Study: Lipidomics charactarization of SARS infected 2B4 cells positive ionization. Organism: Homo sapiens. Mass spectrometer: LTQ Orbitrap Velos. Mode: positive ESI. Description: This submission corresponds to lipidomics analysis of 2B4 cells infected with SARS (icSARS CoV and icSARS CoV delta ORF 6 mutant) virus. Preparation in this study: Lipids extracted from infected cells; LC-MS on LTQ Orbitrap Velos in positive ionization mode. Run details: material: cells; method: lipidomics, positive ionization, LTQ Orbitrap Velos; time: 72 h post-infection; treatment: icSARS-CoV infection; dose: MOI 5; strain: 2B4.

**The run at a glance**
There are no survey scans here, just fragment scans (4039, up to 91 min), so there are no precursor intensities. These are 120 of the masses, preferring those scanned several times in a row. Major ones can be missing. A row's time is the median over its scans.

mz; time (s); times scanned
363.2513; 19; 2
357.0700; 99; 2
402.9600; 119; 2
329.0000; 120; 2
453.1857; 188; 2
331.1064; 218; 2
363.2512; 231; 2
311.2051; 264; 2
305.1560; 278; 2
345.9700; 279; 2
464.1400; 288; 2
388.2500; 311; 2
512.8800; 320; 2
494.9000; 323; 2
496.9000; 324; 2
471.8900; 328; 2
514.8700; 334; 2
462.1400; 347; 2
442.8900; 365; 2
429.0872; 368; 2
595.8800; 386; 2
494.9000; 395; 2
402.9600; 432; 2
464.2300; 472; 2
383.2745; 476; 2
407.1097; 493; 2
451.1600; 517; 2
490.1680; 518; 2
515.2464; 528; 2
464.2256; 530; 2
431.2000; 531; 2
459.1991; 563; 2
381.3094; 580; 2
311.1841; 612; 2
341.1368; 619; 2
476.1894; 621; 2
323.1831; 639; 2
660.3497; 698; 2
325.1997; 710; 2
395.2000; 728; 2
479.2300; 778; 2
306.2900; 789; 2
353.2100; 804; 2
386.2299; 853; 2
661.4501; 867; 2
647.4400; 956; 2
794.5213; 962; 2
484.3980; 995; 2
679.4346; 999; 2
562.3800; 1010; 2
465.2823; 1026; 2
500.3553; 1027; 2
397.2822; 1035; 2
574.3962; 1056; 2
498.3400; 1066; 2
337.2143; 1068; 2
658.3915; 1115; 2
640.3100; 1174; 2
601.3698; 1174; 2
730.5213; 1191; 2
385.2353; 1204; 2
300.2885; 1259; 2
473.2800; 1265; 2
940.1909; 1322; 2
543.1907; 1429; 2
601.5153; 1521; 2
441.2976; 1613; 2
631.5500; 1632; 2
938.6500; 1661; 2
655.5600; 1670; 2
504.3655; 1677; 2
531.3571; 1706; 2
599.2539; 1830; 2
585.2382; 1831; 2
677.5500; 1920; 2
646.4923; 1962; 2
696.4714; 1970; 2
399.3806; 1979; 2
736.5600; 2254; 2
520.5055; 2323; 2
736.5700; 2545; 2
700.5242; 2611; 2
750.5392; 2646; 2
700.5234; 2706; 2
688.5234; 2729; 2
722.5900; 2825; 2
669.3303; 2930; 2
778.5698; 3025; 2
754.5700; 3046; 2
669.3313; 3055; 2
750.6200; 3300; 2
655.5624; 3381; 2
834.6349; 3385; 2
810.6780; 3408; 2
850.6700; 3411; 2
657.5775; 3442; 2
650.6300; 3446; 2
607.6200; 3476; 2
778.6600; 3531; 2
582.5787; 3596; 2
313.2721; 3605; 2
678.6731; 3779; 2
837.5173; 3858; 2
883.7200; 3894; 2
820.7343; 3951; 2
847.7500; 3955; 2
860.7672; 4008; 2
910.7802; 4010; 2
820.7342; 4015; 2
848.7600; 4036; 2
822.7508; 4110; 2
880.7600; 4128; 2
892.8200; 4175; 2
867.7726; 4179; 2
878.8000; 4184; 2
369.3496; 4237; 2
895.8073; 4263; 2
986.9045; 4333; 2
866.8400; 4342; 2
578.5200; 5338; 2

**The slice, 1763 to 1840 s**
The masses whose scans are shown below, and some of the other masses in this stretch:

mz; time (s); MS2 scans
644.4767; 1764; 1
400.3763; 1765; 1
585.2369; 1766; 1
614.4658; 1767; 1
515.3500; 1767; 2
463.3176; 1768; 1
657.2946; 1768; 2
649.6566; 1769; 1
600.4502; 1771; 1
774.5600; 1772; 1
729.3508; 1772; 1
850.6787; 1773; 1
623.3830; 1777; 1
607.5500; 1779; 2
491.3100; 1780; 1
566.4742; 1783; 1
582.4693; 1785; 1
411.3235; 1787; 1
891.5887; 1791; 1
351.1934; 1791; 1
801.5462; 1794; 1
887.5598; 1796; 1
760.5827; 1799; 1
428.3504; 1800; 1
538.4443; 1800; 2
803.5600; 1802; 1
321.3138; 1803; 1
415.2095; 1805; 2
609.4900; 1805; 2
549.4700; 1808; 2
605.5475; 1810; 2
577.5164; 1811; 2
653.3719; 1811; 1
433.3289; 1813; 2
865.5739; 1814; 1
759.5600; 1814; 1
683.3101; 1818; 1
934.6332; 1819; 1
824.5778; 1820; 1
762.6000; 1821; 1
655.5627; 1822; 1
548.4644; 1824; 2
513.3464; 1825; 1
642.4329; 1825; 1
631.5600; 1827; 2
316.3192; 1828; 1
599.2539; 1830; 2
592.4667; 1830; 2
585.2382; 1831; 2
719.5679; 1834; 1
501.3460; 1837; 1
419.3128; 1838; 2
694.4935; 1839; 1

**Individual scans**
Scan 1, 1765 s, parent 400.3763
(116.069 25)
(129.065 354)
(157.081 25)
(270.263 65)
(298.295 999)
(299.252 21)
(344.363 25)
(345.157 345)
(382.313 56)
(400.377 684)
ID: Tentative composition C24H50NO3+. This scan alone may not settle the call. Some main peaks are unassigned, so the spectrum may be mixed.

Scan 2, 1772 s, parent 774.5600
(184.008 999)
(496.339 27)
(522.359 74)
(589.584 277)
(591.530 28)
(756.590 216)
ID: Tentative composition C42H81NO9P+.

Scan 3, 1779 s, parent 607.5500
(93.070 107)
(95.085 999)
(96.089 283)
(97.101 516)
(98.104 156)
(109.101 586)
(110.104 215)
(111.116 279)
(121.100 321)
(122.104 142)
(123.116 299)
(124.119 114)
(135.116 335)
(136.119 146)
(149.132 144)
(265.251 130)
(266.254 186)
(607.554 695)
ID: Low-mass fragments fit 149.132 C11H17+, 135.116 C10H15+, 123.116 C9H15+, 121.100 C9H13+, 111.116 C8H15+, 109.101 C8H13+, 97.101 C7H13+, 95.085 C7H11+, 93.070 C7H9+. No formula scored well. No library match.

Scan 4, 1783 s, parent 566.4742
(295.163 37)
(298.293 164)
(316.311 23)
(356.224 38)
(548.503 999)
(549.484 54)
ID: Tentative composition C34H64NO5+. This scan alone may not settle the call.

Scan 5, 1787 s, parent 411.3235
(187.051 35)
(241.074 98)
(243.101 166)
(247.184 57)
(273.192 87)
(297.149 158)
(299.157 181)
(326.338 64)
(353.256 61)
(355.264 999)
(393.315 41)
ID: Ion formula C28H43O2+; adduct and structure open. This scan alone may not settle the call.

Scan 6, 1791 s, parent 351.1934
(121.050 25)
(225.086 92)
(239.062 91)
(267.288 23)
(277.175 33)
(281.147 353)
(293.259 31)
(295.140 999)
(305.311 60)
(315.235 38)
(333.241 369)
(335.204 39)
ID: Ion formula C23H27O3+; adduct and structure open. This scan alone may not settle the call. Some main peaks are unassigned, so the spectrum may be mixed.

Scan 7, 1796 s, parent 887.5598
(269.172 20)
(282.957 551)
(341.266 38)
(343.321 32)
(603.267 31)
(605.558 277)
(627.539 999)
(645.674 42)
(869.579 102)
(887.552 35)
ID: Tentative composition C47H84O13P+. This scan alone may not settle the call.

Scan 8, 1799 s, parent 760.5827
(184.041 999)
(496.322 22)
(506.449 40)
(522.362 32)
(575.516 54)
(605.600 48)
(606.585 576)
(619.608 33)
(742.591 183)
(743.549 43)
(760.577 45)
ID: Tentative composition C42H83NO8P+. This scan alone may not settle the call.

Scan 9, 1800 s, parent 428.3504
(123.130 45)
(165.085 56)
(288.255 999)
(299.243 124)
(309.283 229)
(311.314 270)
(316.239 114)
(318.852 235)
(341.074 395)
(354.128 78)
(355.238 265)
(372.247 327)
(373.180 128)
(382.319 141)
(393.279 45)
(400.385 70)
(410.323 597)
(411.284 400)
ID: Tentative composition C28H46NO2+. This scan alone may not settle the call. Some main peaks are unassigned, so the spectrum may be mixed.

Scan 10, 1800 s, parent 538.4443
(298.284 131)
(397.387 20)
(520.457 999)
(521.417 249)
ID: Tentative composition C32H60NO5+. This scan alone may not settle the call. Some main peaks are unassigned, so the spectrum may be mixed.

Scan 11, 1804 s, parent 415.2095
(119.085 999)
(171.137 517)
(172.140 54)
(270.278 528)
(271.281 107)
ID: Low-mass fragments fit 171.137 C10H19O2+, 119.085 C9H11+. No formula scored well. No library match.

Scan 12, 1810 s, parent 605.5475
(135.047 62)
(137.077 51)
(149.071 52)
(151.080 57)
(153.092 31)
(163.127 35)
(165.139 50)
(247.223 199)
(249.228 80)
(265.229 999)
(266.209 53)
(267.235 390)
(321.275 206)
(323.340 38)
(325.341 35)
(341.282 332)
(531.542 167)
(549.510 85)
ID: Ion formula C39H73O4+; adduct and structure open. This scan alone may not settle the call.

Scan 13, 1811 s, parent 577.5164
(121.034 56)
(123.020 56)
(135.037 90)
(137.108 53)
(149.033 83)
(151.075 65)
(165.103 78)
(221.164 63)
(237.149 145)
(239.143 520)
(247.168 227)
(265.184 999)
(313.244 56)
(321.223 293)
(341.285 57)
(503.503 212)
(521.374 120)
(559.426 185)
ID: Ion formula C37H69O4+; adduct and structure open. This scan alone may not settle the call.

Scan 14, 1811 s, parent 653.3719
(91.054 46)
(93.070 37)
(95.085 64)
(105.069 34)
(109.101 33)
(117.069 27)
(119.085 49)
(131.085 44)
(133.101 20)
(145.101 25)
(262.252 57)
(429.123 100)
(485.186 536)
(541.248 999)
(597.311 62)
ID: Low-mass fragments fit 95.085 C7H11+. Formula candidates: C32H53N4O10+ 0.08. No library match.

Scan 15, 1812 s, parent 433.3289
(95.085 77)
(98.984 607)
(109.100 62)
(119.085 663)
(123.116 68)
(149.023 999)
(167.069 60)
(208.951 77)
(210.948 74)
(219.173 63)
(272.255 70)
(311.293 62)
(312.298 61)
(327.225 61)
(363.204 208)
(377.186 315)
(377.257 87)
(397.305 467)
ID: Tentative composition C27H45O4+. This scan alone may not settle the call. Confidence 0.79.
Peaks: 95.085 = C7H11+; 109.100 = C8H13+; 119.085 = C9H11+; 123.116 = C9H15+; 149.023 = C8H5O3+; 167.069 = C9H11O3+; 219.173 = C15H23O+; 311.293 = C20H39O2+

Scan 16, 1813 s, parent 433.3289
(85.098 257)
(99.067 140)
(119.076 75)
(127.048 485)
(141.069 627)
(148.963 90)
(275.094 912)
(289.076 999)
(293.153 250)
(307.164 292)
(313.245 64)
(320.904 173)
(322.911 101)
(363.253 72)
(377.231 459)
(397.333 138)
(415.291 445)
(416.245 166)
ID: Tentative composition C27H45O4+. Some main peaks are unassigned, so the spectrum may be mixed.

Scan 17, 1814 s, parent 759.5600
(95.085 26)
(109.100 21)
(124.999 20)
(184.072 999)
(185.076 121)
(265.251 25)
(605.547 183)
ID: Formula candidates: C41H80N2O8P+ 0.74. Top candidate: [M+H]+ of C41H79N2O8P. Under C41H80N2O8P+: peaks explained: 605.547 C39H73O4+, 184.072 C5H15NO4P+. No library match.

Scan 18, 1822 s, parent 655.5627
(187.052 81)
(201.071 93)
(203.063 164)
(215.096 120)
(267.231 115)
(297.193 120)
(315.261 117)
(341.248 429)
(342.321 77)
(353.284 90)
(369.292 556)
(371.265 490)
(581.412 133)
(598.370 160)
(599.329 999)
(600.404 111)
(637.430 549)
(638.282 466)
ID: Ion formula C43H75O4+; adduct and structure open. This scan alone may not settle the call. Some main peaks are unassigned, so the spectrum may be mixed.

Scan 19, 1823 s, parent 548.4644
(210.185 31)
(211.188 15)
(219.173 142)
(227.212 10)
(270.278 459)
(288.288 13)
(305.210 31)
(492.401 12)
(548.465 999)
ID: Tentative composition C34H62NO4+. This scan alone may not settle the call. Confidence 0.73.
Peaks: 210.185 = C13H24NO+; 219.173 = C15H23O+; 270.278 = C17H36NO+; 305.210 = C19H29O3+; 548.465 = precursor

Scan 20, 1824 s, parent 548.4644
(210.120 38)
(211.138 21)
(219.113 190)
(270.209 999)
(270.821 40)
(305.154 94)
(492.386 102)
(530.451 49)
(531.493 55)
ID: Tentative composition C34H62NO4+. This scan alone may not settle the call.

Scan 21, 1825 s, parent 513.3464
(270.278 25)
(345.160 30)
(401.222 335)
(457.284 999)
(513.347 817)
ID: Tentative composition C32H50O3P+. Confidence 0.72.
Peaks: 401.222 = C24H34O3P+; 457.284 = C28H42O3P+ (C4H8 lost); 513.347 = precursor
Ranked candidates for C32H49O3P [M+H]+: 12% CC(C)COp1oc2c(C(C)(C)C)cc(C(C)(C)C)cc2c2cc(C(C)(C)C)cc(C(C)(C)C)c2o1; 8% CCCCOp1oc2c(C(C)(C)C)cc(C(C)(C)C)cc2c2cc(C(C)(C)C)cc(C(C)(C)C)c2o1 (in silico); 4% CC(C)COp1oc2c(CC(C)C)cc(CC(C)C)cc2c2cc(CC(C)C)cc(CC(C)C)c2o1; 76% none of these

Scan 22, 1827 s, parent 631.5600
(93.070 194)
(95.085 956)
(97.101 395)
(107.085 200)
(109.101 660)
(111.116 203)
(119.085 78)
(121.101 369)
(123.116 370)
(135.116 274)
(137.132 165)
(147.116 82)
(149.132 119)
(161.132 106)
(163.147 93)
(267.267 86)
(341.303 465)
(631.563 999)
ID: C41H75O4+; most likely C41H76O5 as [M+H-H2O]+. No structure assigned. Confidence 0.90. Class: Glycerolipids.
Peaks: 93.070 = C7H9+; 95.085 = C7H11+; 97.101 = C7H13+; 107.085 = C8H11+; 109.101 = C8H13+; 111.116 = C8H15+; 119.085 = C9H11+; 121.101 = C9H13+; 123.116 = C9H15+; 135.116 = C10H15+; 137.132 = C10H17+; 147.116 = C11H15+; 149.132 = C11H17+; 161.132 = C12H17+; 163.147 = C12H19+; 267.267 = C18H35O+; 341.303 = C21H41O3+; 631.563 = precursor

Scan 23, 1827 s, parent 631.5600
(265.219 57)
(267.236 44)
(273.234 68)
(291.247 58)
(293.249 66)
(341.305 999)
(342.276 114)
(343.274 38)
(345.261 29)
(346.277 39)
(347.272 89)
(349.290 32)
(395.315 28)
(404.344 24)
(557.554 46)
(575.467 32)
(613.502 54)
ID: Ion formula C41H75O4+; adduct and structure open. This scan alone may not settle the call.

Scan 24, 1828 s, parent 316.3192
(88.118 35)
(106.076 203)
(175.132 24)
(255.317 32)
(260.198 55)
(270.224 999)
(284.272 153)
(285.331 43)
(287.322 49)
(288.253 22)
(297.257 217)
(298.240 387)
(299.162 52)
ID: Tentative composition C19H42NO2+. This scan alone may not settle the call.

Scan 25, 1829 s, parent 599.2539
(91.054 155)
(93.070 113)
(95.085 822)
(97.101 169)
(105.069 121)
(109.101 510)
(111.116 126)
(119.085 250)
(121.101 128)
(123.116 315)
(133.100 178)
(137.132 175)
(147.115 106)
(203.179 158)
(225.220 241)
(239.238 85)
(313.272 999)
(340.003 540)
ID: Low-mass fragments fit 137.132 C10H17+, 133.100 C10H13+, 123.116 C9H15+, 121.101 C9H13+, 119.085 C9H11+, 111.116 C8H15+, 109.101 C8H13+, 105.069 C8H9+, 97.101 C7H13+, 95.085 C7H11+, 93.070 C7H9+, 91.054 C7H7+. No formula scored well. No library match.

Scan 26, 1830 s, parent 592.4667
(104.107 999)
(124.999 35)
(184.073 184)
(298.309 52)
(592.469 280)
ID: C32H67NO6P+; most likely C32H66NO6P as [M+H]+. No structure assigned. Confidence 0.98. Class: Glycerophospholipids.
Peaks: 104.107 = C5H14NO+; 184.073 = C5H15NO4P+; 298.309 = C19H40NO+; 592.469 = precursor

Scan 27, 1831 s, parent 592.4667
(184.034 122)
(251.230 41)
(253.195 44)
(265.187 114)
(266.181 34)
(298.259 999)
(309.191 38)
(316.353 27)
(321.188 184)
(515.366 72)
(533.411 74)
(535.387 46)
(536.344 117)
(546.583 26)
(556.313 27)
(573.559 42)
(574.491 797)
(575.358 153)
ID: Ion formula C32H67NO6P+; adduct and structure open. This scan alone may not settle the call.

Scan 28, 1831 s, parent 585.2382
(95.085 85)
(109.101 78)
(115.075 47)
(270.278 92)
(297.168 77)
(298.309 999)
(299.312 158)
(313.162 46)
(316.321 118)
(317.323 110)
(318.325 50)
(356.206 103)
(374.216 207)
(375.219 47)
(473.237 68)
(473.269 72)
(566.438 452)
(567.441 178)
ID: Low-mass fragments fit 109.101 C8H13+, 95.085 C7H11+. No formula scored well. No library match.

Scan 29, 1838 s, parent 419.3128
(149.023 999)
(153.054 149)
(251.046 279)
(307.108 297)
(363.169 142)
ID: Tentative composition C26H43O4+. Confidence 0.59. Class: Benzene and substituted derivatives.
Peaks: 149.023 = C8H5O3+; 153.054 = C8H9O3+

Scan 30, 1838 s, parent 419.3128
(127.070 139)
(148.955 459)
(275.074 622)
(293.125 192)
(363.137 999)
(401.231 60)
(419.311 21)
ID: Tentative composition C26H43O4+. This scan alone may not settle the call. Some main peaks are unassigned, so the spectrum may be mixed.

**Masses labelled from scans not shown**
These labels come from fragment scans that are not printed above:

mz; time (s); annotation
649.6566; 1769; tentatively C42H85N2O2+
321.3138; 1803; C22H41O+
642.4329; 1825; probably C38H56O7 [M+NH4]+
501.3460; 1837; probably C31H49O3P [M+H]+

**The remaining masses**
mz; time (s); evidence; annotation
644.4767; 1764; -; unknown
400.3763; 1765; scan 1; tentatively C24H50NO3+ (the spectrum may be mixed)
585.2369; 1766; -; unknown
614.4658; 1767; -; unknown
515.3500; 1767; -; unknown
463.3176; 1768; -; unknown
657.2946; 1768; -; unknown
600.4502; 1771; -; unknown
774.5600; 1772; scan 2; tentatively C42H81NO9P+
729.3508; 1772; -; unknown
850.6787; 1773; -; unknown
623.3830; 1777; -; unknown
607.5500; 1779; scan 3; unknown
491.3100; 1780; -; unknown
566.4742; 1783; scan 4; tentatively C34H64NO5+
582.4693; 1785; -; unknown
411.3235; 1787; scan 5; probably C28H43O2+
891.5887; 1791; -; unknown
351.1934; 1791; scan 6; probably C23H27O3+ (the spectrum may be mixed)
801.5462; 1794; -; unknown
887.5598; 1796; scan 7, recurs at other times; tentatively C47H84O13P+ (perhaps background, or a peak's tail)
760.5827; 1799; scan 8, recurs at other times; tentatively C42H83NO8P+ (perhaps background, or a peak's tail)
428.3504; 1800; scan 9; tentatively C28H46NO2+ (the spectrum may be mixed)
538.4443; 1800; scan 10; tentatively C32H60NO5+ (the spectrum may be mixed)
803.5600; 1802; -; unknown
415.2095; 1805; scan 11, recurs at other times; unknown (perhaps background, or a peak's tail)
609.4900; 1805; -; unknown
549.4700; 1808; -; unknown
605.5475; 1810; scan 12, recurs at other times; probably C39H73O4+ (perhaps background, or a peak's tail)
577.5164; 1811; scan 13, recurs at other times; probably C37H69O4+ (perhaps background, or a peak's tail)
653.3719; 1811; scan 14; unknown
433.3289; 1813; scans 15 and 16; tentatively C27H45O4+
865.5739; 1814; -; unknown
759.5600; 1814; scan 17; unknown
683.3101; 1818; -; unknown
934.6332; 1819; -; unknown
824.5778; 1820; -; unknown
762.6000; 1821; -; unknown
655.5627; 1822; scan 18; probably C43H75O4+ (the spectrum may be mixed)
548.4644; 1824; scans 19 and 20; tentatively C34H62NO4+
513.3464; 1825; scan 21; tentatively C32H50O3P+
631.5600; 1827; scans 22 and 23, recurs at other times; probably C41H76O5 [M+H-H2O]+ (perhaps background, or a peak's tail)
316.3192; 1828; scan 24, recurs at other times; tentatively C19H42NO2+ (perhaps background, or a peak's tail)
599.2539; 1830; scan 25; unknown
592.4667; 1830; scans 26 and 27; probably C32H66NO6P [M+H]+
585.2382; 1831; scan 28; unknown
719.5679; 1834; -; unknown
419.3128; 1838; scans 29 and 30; tentatively C26H43O4+
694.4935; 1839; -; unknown